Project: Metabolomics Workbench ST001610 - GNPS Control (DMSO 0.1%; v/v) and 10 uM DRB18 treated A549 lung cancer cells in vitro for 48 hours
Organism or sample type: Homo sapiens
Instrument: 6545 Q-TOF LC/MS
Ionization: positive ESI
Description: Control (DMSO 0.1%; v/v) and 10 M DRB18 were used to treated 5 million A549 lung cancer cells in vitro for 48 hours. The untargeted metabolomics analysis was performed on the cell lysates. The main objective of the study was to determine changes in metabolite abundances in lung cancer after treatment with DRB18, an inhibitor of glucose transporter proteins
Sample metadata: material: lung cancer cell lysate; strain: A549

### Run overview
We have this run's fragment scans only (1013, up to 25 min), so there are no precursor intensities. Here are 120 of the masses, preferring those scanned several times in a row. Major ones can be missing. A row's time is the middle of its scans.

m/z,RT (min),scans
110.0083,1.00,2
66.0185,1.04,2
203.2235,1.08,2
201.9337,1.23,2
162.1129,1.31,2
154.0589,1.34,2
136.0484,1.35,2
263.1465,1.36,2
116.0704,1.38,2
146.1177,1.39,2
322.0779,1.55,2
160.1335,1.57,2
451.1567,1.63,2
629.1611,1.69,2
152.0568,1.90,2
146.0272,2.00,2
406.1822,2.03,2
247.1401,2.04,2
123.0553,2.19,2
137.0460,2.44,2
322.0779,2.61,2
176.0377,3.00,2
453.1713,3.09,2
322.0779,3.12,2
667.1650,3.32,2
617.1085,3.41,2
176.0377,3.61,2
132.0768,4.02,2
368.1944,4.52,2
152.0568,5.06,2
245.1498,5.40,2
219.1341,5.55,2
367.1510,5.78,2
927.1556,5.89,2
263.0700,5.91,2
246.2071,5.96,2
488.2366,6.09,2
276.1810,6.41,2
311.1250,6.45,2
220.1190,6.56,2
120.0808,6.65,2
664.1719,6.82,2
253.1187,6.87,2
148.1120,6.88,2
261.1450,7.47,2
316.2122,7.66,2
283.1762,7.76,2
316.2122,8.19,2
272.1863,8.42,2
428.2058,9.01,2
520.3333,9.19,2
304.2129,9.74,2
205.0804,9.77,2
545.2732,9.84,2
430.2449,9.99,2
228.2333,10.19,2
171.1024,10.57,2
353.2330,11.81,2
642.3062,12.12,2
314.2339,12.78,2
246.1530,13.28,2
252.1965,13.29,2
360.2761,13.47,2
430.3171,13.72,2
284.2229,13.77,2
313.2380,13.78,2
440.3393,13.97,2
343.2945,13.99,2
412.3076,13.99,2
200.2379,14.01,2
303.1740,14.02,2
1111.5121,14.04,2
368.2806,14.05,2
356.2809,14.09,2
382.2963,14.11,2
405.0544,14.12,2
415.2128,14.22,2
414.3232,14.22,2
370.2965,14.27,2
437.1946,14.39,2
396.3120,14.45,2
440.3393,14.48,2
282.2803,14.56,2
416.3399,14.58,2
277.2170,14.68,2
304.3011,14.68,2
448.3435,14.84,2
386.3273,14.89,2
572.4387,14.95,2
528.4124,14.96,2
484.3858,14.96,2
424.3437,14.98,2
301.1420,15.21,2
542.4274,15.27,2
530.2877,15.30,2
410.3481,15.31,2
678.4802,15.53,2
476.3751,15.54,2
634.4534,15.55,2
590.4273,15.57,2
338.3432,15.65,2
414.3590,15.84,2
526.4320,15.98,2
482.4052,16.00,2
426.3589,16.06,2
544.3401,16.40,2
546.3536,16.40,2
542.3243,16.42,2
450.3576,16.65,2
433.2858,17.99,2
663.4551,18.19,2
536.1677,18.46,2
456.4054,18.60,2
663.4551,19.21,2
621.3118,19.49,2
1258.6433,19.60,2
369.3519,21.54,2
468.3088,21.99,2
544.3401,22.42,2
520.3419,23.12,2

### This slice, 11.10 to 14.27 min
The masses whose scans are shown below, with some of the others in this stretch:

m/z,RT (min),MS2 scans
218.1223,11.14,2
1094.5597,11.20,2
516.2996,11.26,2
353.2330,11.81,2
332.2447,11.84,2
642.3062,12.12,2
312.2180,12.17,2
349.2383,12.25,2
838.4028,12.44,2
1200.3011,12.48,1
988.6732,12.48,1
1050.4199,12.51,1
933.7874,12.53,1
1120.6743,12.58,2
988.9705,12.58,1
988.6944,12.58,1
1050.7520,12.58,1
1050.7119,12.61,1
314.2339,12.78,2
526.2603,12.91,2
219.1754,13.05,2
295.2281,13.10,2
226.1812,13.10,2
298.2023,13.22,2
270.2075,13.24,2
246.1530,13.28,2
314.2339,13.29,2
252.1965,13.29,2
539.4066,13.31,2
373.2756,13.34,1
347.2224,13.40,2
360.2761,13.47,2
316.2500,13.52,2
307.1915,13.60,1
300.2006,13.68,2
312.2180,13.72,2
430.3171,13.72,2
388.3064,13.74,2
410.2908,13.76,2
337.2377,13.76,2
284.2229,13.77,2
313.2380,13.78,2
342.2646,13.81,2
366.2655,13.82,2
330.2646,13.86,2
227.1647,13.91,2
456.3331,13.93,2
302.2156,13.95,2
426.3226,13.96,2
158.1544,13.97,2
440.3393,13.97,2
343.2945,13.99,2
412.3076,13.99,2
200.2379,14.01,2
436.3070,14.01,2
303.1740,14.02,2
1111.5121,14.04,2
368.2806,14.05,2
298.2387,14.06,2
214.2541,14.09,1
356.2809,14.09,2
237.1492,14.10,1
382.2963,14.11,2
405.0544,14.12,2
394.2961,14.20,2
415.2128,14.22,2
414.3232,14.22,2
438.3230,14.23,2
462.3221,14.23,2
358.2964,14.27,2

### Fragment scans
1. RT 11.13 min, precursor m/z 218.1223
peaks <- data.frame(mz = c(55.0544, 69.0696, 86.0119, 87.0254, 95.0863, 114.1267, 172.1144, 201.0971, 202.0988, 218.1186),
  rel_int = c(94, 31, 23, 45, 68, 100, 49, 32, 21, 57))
Tentative formulas, best first: C10H20NO2S+, score 0.69. Top candidate: [M+H]+ of C10H19NO2S. Assuming C10H20NO2S+: assigned product ions: 172.1144 C9H18NS+, 114.1267 C7H16N+, 95.0863 C7H11+, 87.0254 C4H7S+, 69.0696 C5H9+, 55.0544 C4H7+.

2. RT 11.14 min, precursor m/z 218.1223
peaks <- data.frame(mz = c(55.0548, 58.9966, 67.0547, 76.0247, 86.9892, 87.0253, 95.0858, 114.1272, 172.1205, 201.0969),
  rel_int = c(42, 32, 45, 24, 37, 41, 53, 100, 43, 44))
Likely formula C10H19NO2S ([M+H]+, ion C10H20NO2S+). Estimated probability 0.96. Likely class: Carboxylic acids and derivatives.
Ranked candidates for C10H19NO2S [M+H]+: 2-hexyl-1,3-thiazolidine-4-carboxylic acid, CCCCCCC1NC(C(=O)O)CS1 (38%) | something else (62%)
Annotated peaks: 55.0548 C4H7+ (loss of C6H13NO2S) | 67.0547 C5H7+ (loss of C5H13NO2S) | 86.9892 C3H3OS+ (loss of C7H17NO) | 87.0253 C4H7S+ (loss of C6H13NO2) | 95.0858 C7H11+ (loss of C3H9NO2S) | 114.1272 C7H16N+ (loss of C3H4O2S)

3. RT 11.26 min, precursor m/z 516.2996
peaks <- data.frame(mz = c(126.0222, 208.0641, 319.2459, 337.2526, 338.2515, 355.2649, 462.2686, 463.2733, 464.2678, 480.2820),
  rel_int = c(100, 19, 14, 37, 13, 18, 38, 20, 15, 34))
Likely formula C26H45NO7S ([M+H]+, ion C26H46NO7S+). Estimated probability 0.77. Likely class: Steroids and steroid derivatives.
Annotated peaks: 126.0222 C2H8NO3S+ | 208.0641 C7H14NO4S+ | 337.2526 C24H33O+ | 462.2686 C26H40NO4S+ (loss of 3 H2O) | 463.2733 C23H43O7S+ (loss of C3H3N) | 464.2678 C22H42NO7S+ (loss of C4H4)

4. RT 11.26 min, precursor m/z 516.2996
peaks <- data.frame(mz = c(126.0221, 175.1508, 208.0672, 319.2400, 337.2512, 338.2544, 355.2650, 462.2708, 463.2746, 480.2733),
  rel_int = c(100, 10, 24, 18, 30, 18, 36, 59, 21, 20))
Likely formula C26H45NO7S ([M+H]+, ion C26H46NO7S+). Estimated probability 0.71. Likely class: Steroids and steroid derivatives.
Ranked candidates for C26H45NO7S [M+H]+: taurohyocholic acid, CC(CCC(=O)NCCS(=O)(=O)O)C1CCC2C3C(O)C(O)C4CC(O)CCC4(C)C3CCC12C (16%) | CC(CCC(=O)NCCS(=O)(=O)O)C1CCC2C3(O)CCC4CC(O)CCC4(C)C3CC(O)C12C (4%) | something else (80%)
Annotated peaks: 126.0221 C2H8NO3S+ | 175.1508 C10H23S+ | 319.2400 C24H31+ | 337.2512 C24H33O+ | 338.2544 C16H36NO6+ (loss of C10H10OS)

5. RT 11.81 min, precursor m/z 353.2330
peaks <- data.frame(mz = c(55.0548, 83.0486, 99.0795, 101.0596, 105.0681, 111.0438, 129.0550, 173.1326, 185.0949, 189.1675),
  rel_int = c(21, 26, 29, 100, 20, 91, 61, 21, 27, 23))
Composition C20H33O5+; not identified further. Estimated probability 1.00.
Annotated peaks: 55.0548 C4H7+ | 83.0486 C5H7O+ | 99.0795 C6H11O+ | 101.0596 C5H9O2+ | 111.0438 C6H7O2+ | 129.0550 C6H9O3+ | 173.1326 C13H17+ (loss of C7H16O5) | 185.0949 C13H13O+

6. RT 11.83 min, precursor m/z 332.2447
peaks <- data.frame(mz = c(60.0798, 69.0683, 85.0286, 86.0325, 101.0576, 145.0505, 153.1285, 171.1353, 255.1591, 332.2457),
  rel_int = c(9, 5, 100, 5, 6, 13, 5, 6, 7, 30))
[M+H]+ of CAR 10:0;O, C17H33NO5 (rule-based lipid annotation). Only the carbons, unsaturation and extra oxygens of the chain are known.
Annotated peaks: 60.0798 C3H10N+ | 85.0286 C4H5O2+ | 255.1591 C14H23O4+ | 332.2457 C17H34NO5+ precursor

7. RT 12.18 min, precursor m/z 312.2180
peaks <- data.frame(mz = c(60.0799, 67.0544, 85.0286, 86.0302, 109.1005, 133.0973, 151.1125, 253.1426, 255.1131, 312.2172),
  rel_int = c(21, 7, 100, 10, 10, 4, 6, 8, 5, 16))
Fragments are those of a acylcarnitine. Mass fits CAR 10:2, C17H29NO4, as [M+H]+.
Annotated peaks: 60.0799 C3H10N+ | 67.0544 C5H7+ | 85.0286 C4H5O2+ | 109.1005 C8H13+ | 151.1125 C10H15O+ (loss of C7H15NO3) | 253.1426 C14H21O4+ (loss of C3H9N) | 312.2172 C17H30NO4+ precursor

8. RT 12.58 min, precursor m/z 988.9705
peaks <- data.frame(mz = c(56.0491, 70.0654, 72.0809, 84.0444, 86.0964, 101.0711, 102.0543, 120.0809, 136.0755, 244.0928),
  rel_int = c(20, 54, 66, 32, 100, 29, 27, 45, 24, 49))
Small ions: 120.0809 C8H10N+, 102.0543 C4H8NO2+, 101.0711 C4H9N2O+, 86.0964 C5H12N+, 84.0444 C4H6NO+, 72.0809 C4H10N+, 70.0654 C4H8N+, 56.0491 C3H6N+.

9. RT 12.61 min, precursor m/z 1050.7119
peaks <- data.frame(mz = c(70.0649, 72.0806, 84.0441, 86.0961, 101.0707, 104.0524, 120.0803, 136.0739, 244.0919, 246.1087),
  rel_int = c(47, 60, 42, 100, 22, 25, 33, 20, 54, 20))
[M+H]+ of C54H95N7O13; a weak lead is CCCCCCCCCCCCCC1CC(=O)NC(CCC(=O)O)C(=O)NC(CC(C)C)C(=O)NC(CC(C)C)C(=O)NC(CC(C)C)C(=O)NC(CC(=O)O)C(=O)NC(CC(C)C)C(=O)NC(C(C)C)C(=O)O1 or something close to it. Estimated probability 0.50.
Annotated peaks: 70.0649 C4H8N+ | 72.0806 C4H10N+ | 84.0441 C4H6NO+ | 86.0961 C5H12N+ | 101.0707 C4H9N2O+ | 120.0803 C8H10N+ | 136.0739 C6H8N4+• | 244.0919 C9H14N3O5+

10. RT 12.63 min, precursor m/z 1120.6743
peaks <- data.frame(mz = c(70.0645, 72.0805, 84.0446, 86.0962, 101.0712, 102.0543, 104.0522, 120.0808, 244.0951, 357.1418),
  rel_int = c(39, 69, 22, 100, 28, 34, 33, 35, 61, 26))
Small ions: 120.0808 C8H10N+, 102.0543 C4H8NO2+, 101.0712 C4H9N2O+, 86.0962 C5H12N+, 84.0446 C4H6NO+, 72.0805 C4H10N+, 70.0645 C4H8N+.

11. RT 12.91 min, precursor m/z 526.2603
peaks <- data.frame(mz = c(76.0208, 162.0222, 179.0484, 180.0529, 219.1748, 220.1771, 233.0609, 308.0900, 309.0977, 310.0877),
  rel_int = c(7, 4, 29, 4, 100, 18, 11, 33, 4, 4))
Likely formula C25H39N3O7S ([M+H]+, ion C25H40N3O7S+). Estimated probability 0.94. Likely class: Carboxylic acids and derivatives.
Annotated peaks: 76.0208 C2H6NS+ | 162.0222 C5H8NO3S+ | 219.1748 C15H23O+ | 233.0609 C16H9O2+ | 308.0900 C10H18N3O6S+ | 309.0977 C15H17O7+

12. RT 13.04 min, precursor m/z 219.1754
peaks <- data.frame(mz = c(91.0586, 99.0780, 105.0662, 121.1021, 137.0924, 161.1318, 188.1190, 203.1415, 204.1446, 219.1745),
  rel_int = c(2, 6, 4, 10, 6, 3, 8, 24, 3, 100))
Best ion formula, uncertain: C15H23O+. This scan alone may not settle the call.

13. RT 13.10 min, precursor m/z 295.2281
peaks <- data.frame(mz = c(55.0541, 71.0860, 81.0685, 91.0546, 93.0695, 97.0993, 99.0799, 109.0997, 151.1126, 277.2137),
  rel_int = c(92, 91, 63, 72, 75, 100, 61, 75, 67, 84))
Composition C18H31O3+; not identified further.

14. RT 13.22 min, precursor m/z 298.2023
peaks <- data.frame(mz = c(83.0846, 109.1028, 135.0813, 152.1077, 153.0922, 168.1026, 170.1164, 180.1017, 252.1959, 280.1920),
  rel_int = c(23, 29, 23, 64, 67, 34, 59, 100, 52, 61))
Composition C16H28NO4+; not identified further. Estimated probability 0.91.
Annotated peaks: 83.0846 C6H11+ | 152.1077 C9H14NO+ (loss of C7H14O3) | 168.1026 C9H14NO2+ (loss of C7H14O2) | 170.1164 C9H16NO2+ (loss of C7H12O2) | 180.1017 C10H14NO2+ (loss of C6H14O2) | 252.1959 C15H26NO2+ (loss of CH2O2) | 280.1920 C16H26NO3+ (loss of H2O)

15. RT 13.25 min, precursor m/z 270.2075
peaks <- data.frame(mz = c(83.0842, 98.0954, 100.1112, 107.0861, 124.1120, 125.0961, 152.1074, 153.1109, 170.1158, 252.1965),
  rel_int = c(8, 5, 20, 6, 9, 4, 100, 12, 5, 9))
Likely formula C15H27NO3 ([M+H]+, ion C15H28NO3+). Estimated probability 0.94. Likely class: Fatty Acyls.
Annotated peaks: 98.0954 C6H12N+ (loss of C9H16O3) | 100.1112 C6H14N+ (loss of C9H14O3) | 107.0861 C8H11+ (loss of C7H17NO3) | 124.1120 C8H14N+ (loss of C7H14O3) | 152.1074 C9H14NO+ (loss of C6H14O2) | 252.1965 C15H26NO2+ (loss of H2O)

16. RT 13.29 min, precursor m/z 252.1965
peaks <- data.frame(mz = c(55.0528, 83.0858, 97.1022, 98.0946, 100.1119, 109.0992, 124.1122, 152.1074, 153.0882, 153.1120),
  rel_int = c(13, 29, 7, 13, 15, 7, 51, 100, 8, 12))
Appears at about the same time as scan 15, and the two masses fit one molecule, C15H27NO3, as [M+H]+ there and [M+H-H2O]+ here. The ion is then C15H26NO2+.
Annotated peaks: 83.0858 C6H11+ (loss of C9H15NO2) | 100.1119 C6H14N+ (loss of C9H12O2) | 124.1122 C8H14N+ (loss of C7H12O2) | 152.1074 C9H14NO+ (loss of C6H12O)

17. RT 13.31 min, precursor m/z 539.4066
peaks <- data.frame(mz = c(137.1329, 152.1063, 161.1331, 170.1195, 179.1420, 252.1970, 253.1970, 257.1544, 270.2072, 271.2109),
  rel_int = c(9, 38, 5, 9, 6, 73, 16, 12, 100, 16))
Comes out with scan 15, and together they fit one molecule, C15H27NO3, as [M+H]+ there and [2M+H]+ here. That would make the ion C30H55N2O6+.
Annotated peaks: 137.1329 C10H17+ | 152.1063 C9H14NO+ | 161.1331 C12H17+ | 179.1420 C12H19O+ | 252.1970 C15H26NO2+ | 257.1544 C17H21O2+ | 270.2072 C15H28NO3+

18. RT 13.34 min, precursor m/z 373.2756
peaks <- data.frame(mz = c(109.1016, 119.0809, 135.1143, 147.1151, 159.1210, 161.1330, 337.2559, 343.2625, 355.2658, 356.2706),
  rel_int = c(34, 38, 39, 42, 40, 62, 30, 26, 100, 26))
Composition C24H37O3+; not identified further. Much of the strong signal is not assigned to this ion.

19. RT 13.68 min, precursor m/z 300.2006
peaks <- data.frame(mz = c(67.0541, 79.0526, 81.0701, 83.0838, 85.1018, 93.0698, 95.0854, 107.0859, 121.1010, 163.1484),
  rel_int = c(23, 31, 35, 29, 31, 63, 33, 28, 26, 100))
Composition C16H30NO2S+; not identified further. Estimated probability 0.93.
Annotated peaks: 67.0541 C5H7+ | 81.0701 C6H9+ | 85.1018 C6H13+ | 93.0698 C7H9+ | 95.0854 C7H11+ | 107.0859 C8H11+ (loss of C8H19NO2S) | 121.1010 C9H13+ (loss of C7H17NO2S) | 163.1484 C12H19+ (loss of C4H11NO2S)

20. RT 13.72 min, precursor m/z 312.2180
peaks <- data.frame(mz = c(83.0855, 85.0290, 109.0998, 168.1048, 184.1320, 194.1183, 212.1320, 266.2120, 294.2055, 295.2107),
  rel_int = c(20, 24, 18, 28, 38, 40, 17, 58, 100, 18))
Composition C17H30NO4+; not identified further. Estimated probability 0.98.
Annotated peaks: 83.0855 C6H11+ | 85.0290 C4H5O2+ | 184.1320 C10H18NO2+ (loss of C7H12O2) | 194.1183 C11H16NO2+ (loss of C6H14O2) | 266.2120 C16H28NO2+ (loss of CH2O2) | 294.2055 C17H28NO3+ (loss of H2O)

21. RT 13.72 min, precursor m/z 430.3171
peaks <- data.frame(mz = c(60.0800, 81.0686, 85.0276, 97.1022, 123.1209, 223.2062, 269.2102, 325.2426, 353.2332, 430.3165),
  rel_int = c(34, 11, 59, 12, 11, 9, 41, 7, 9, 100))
acylcarnitine; CAR 16:1;O2; C23H43NO6; [M+H]+. Only the carbons, unsaturation and extra oxygens of the chain are known.
Annotated peaks: 60.0800 C3H10N+ | 85.0276 C4H5O2+ | 223.2062 C15H27O+ | 269.2102 C16H29O3+ (loss of C7H15NO3) | 353.2332 C20H33O5+ | 430.3165 C23H44NO6+ precursor

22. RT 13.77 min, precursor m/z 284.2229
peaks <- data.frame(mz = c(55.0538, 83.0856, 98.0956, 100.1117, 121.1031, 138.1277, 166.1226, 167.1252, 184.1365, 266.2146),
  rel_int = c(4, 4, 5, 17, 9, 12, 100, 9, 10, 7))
Likely formula C16H29NO3 ([M+H]+, ion C16H30NO3+). Estimated probability 0.77.
Annotated peaks: 98.0956 C6H12N+ (loss of C10H18O3) | 100.1117 C6H14N+ (loss of C10H16O3) | 138.1277 C9H16N+ (loss of C7H14O3) | 166.1226 C10H16NO+ (loss of C6H14O2)

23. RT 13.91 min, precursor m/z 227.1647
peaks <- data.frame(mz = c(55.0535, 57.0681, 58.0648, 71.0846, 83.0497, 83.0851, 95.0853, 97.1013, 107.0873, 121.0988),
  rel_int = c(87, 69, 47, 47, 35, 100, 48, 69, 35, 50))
Composition C13H23O3+; not identified further. Estimated probability 0.99.
Annotated peaks: 55.0535 C4H7+ (loss of C9H16O3) | 71.0846 C5H11+ (loss of C8H12O3) | 83.0497 C5H7O+ (loss of C8H16O2) | 83.0851 C6H11+ (loss of C7H12O3) | 95.0853 C7H11+ (loss of C6H12O3) | 97.1013 C7H13+ (loss of C6H10O3)

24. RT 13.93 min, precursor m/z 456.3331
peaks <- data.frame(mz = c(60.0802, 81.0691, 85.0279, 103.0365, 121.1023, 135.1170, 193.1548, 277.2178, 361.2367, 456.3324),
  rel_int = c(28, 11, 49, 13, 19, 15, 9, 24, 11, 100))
Level 3: CAR 18:2;O2 | C25H45NO6 | [M+H]+.
Annotated peaks: 60.0802 C3H10N+ | 81.0691 C6H9+ | 85.0279 C4H5O2+ | 135.1170 C10H15+ | 361.2367 C22H33O4+ | 456.3324 C25H46NO6+ precursor

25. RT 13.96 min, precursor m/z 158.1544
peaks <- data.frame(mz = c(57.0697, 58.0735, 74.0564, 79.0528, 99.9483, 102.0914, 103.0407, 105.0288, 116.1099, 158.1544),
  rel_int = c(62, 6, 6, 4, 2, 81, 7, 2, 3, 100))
Likely formula C9H19NO ([M+H]+, ion C9H20NO+). Estimated probability 0.95.
Annotated peaks: 57.0697 C4H9+ (loss of C5H11NO) | 102.0914 C5H12NO+ (loss of C4H8) | 158.1544 C9H20NO+ precursor

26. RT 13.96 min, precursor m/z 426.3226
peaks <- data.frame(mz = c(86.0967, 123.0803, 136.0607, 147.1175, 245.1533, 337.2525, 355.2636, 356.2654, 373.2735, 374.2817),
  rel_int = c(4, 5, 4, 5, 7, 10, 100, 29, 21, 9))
Level 3: C24H40O5 | [M+NH4]+ | cholic acid or isomer | CC(CCC(=O)O)C1CCC2C3C(O)CC4CC(O)CCC4(C)C3CC(O)C12C. Belongs to Lipids and lipid-like molecules > Steroids and steroid derivatives.
Annotated peaks: 147.1175 C11H15+ | 337.2525 C24H33O+ | 355.2636 C24H35O2+ | 373.2735 C24H37O3+ (loss of 2 H2O + NH3)

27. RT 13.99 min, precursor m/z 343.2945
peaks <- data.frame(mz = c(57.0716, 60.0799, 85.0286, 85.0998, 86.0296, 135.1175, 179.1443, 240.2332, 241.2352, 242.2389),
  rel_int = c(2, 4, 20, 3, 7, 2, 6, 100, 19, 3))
Composition C19H39N2O3+; not identified further. Estimated probability 1.00. Likely class: Carboxylic acids and derivatives.
Annotated peaks: 60.0799 C3H10N+ | 85.0286 C4H5O2+ | 240.2332 C15H30NO+ (loss of C4H9NO2)

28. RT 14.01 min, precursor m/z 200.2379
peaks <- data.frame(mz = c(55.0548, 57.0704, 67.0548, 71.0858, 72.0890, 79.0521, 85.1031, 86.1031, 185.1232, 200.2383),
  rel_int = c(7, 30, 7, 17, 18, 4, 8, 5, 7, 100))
Composition C13H30N+; not identified further. Estimated probability 1.00. Likely class: Organonitrogen compounds.
Annotated peaks: 55.0548 C4H7+ | 57.0704 C4H9+ (loss of C9H21N) | 71.0858 C5H11+ (loss of C8H19N) | 200.2383 C13H30N+ precursor

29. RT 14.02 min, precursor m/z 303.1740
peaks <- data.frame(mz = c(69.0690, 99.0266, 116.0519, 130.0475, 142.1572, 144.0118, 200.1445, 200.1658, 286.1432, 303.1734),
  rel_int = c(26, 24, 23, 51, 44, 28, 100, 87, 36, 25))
[M+H]+ of C14H26N2O3S; a weak lead is 2-[(2-octyl-1,3-thiazolidine-4-carbonyl)amino]acetic acid, CCCCCCCCC1NC(C(=O)NCC(=O)O)CS1 or something close to it. Estimated probability 0.69. Likely class: Carboxylic acids and derivatives.
Annotated peaks: 69.0690 C5H9+ | 99.0266 C5H7S+ | 116.0519 C5H10NS+ (loss of C9H17NO3) | 144.0118 C5H6NO2S+ (loss of C9H21NO) | 200.1445 C14H18N+ | 303.1734 C14H27N2O3S+ precursor

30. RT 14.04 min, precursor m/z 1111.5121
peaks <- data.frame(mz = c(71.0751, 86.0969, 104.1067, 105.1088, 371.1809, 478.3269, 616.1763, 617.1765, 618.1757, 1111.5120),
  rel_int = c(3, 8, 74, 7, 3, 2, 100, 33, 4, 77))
Small ions: 104.1067 C5H14NO+, 86.0969 C5H12N+.

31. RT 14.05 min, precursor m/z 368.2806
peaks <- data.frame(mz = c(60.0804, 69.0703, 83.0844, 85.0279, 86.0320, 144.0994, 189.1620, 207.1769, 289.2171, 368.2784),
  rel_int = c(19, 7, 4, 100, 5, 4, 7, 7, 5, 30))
Composition C21H38NO4+; not identified further. Estimated probability 1.00.
Annotated peaks: 60.0804 C3H10N+ | 69.0703 C5H9+ | 85.0279 C4H5O2+ | 289.2171 C19H29O2+ | 368.2784 C21H38NO4+ precursor

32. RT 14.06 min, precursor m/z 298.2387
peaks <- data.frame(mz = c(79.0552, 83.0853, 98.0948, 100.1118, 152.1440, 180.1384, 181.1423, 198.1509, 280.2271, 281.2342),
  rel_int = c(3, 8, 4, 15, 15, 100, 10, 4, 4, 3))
Likely formula C17H31NO3 ([M+H]+, ion C17H32NO3+). Estimated probability 0.77.
Annotated peaks: 83.0853 C6H11+ | 100.1118 C6H14N+ (loss of C11H18O3) | 152.1440 C10H18N+ (loss of C7H14O3) | 180.1384 C11H18NO+ (loss of C6H14O2)

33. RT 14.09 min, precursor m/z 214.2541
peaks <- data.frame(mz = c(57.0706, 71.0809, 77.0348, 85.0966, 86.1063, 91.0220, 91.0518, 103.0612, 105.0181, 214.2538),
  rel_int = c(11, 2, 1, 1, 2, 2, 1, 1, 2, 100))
Composition C14H32N+; not identified further. Estimated probability 0.97. Likely class: Organonitrogen compounds.
Annotated peaks: 57.0706 C4H9+ (loss of C10H23N) | 214.2538 C14H32N+ precursor

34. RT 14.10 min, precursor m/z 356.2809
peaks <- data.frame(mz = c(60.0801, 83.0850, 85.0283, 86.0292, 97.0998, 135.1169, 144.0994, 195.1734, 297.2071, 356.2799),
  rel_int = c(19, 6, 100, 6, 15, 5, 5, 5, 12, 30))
[M+H]+ of CAR 13:1, C20H37NO4 (rule-based lipid annotation).
Annotated peaks: 60.0801 C3H10N+ | 83.0850 C6H11+ | 85.0283 C4H5O2+ | 135.1169 C10H15+ | 195.1734 C13H23O+ (loss of C7H15NO3) | 297.2071 C17H29O4+ (loss of C3H9N) | 356.2799 C20H38NO4+ precursor

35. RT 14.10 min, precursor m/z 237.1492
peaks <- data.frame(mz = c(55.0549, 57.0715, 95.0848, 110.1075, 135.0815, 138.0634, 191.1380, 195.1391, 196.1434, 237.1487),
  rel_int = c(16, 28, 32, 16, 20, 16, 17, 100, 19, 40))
Best ion formula, uncertain: C14H21O3+.

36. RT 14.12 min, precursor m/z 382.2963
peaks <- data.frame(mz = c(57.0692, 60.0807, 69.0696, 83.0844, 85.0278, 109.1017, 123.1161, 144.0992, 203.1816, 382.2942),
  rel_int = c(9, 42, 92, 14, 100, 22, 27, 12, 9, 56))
Level 3: related to CAR 18:2, with -C3H6 (-42.0470 Da). Ion C22H40NO4+, neutral C22H39NO4. The scaffold is a hypothesis.
Annotated peaks: 57.0692 C4H9+ | 60.0807 C3H10N+ | 69.0696 C5H9+ | 85.0278 C4H5O2+ | 109.1017 C8H13+ | 123.1161 C9H15+ | 382.2942 C22H40NO4+ precursor

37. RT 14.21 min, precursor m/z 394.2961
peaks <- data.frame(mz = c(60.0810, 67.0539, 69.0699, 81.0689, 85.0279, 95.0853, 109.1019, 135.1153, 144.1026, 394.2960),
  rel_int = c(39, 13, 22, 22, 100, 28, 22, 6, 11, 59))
Composition C23H40NO4+; not identified further. Estimated probability 1.00. Likely class: Fatty Acyls.
Annotated peaks: 60.0810 C3H10N+ | 67.0539 C5H7+ | 69.0699 C5H9+ | 81.0689 C6H9+ | 85.0279 C4H5O2+ | 95.0853 C7H11+ | 109.1019 C8H13+ | 144.1026 C7H14NO2+ | 394.2960 C23H40NO4+ precursor

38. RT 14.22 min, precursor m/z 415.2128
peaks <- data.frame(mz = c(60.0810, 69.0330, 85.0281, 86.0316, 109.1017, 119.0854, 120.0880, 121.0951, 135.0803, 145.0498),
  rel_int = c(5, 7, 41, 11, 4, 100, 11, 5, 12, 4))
Composition C24H31O6+; not identified further. Estimated probability 0.96.
Ranked candidates for C24H30O6 [M+H]+: Austinoneol, C=C1C2(C)CC3=C(C)C4(C=CC(=O)OC4(C)C)CCC3(C)C1(C(=O)OC)C(=O)C2O (16%) | Dimethyldibenzylidene sorbitol, Cc1ccc(C2OC3COC(c4ccc(C)c(C)c4)OC3C(C(O)CO)O2)cc1C (3%) | something else (81%)
Annotated peaks: 69.0330 C4H5O+ | 85.0281 C4H5O2+ | 109.1017 C8H13+ | 119.0854 C9H11+ | 135.0803 C9H11O+ | 145.0498 C6H9O4+

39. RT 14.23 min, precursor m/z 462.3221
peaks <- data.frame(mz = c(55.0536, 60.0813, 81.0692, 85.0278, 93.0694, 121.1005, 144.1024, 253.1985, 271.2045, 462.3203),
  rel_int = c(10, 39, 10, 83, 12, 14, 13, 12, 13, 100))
Composition C27H44NO5+; not identified further. Estimated probability 0.91.
Annotated peaks: 55.0536 C4H7+ | 60.0813 C3H10N+ | 81.0692 C6H9+ | 85.0278 C4H5O2+ | 93.0694 C7H9+ | 121.1005 C9H13+ | 144.1024 C7H14NO2+ | 271.2045 C19H27O+ (loss of C8H17NO4) | 462.3203 C27H44NO5+ precursor

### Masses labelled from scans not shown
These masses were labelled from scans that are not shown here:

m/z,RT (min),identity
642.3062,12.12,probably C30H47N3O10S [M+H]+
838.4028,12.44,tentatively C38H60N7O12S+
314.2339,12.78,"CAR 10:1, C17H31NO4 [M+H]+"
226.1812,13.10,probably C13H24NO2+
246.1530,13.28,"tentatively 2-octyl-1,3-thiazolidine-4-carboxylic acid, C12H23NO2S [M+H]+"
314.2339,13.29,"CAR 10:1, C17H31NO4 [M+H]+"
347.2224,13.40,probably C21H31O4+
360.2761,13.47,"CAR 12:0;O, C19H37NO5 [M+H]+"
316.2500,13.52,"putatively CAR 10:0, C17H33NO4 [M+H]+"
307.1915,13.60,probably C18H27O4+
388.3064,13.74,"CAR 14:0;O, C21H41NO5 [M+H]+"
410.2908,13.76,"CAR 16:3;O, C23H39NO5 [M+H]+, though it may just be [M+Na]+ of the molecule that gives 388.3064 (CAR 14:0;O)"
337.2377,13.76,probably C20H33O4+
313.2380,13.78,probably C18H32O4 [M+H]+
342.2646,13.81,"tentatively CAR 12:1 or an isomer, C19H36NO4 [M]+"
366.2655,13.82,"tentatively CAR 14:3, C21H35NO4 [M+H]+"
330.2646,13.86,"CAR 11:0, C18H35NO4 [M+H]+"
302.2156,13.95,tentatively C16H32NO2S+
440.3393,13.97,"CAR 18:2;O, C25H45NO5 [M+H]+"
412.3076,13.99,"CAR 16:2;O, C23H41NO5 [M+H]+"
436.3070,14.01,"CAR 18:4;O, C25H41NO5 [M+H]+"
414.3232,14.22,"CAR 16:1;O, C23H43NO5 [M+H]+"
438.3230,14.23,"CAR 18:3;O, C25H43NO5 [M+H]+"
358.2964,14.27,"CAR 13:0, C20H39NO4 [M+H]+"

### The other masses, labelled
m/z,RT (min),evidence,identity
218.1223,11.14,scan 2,probably C10H19NO2S [M+H]+
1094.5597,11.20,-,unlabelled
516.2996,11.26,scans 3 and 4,probably C26H45NO7S [M+H]+
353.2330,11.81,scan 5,C20H33O5+
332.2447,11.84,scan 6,"CAR 10:0;O, C17H33NO5 [M+H]+"
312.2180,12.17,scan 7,"CAR 10:2, C17H29NO4 [M+H]+"
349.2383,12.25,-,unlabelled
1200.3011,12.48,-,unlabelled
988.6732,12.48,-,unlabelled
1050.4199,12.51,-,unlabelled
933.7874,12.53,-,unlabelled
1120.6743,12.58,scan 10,unlabelled
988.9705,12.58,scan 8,unlabelled
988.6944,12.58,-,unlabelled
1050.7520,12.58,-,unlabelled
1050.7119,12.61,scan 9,"tentatively CCCCCCCCCCCCCC1CC(=O)NC(CCC(=O)O)C(=O)NC(CC(C)C)C(=O)NC(CC(C)C)C(=O)NC(CC(C)C)C(=O)NC(CC(=O)O)C(=O)NC(CC(C)C)C(=O)NC(C(C)C)C(=O)O1 or an isomer, C54H95N7O13 [M+H]+"
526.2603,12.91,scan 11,probably C25H39N3O7S [M+H]+
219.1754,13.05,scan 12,tentatively C15H23O+
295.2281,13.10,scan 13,probably C18H31O3+
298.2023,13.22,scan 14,C16H28NO4+
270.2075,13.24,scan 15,probably C15H27NO3 [M+H]+
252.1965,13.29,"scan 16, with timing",probably [M+H-H2O]+ of the molecule that gives 270.2075 (C15H27NO3)
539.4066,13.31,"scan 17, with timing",probably [2M+H]+ of the molecule that gives 270.2075 (C15H27NO3)
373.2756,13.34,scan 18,probably C24H37O3+ (the spectrum may be mixed)
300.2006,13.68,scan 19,C16H30NO2S+
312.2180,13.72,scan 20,C17H30NO4+
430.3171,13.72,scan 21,"CAR 16:1;O2, C23H43NO6 [M+H]+"
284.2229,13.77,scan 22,probably C16H29NO3 [M+H]+
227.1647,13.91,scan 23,C13H23O3+
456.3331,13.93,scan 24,"CAR 18:2;O2, C25H45NO6 [M+H]+"
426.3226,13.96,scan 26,"tentatively cholic acid or an isomer, C24H40O5 [M+NH4]+"
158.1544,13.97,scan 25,probably C9H19NO [M+H]+
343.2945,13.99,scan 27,C19H39N2O3+
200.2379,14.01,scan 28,C13H30N+
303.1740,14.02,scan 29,"tentatively 2-[(2-octyl-1,3-thiazolidine-4-carbonyl)amino]acetic acid or an isomer, C14H26N2O3S [M+H]+"
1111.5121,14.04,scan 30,unlabelled
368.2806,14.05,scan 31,C21H38NO4+
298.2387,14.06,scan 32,probably C17H31NO3 [M+H]+
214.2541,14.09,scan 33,C14H32N+
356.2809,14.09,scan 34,"CAR 13:1, C20H37NO4 [M+H]+"
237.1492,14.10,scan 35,tentatively C14H21O3+
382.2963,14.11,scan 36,C22H40NO4+
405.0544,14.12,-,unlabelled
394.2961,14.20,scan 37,C23H40NO4+
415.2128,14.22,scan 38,C24H31O6+
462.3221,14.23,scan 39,C27H44NO5+

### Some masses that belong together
- At 13.24 min, 3 masses probably come from one molecule, C15H27NO3: 270.2075 [M+H]+, 252.1965 [M+H-H2O]+ and 539.4066 [2M+H]+.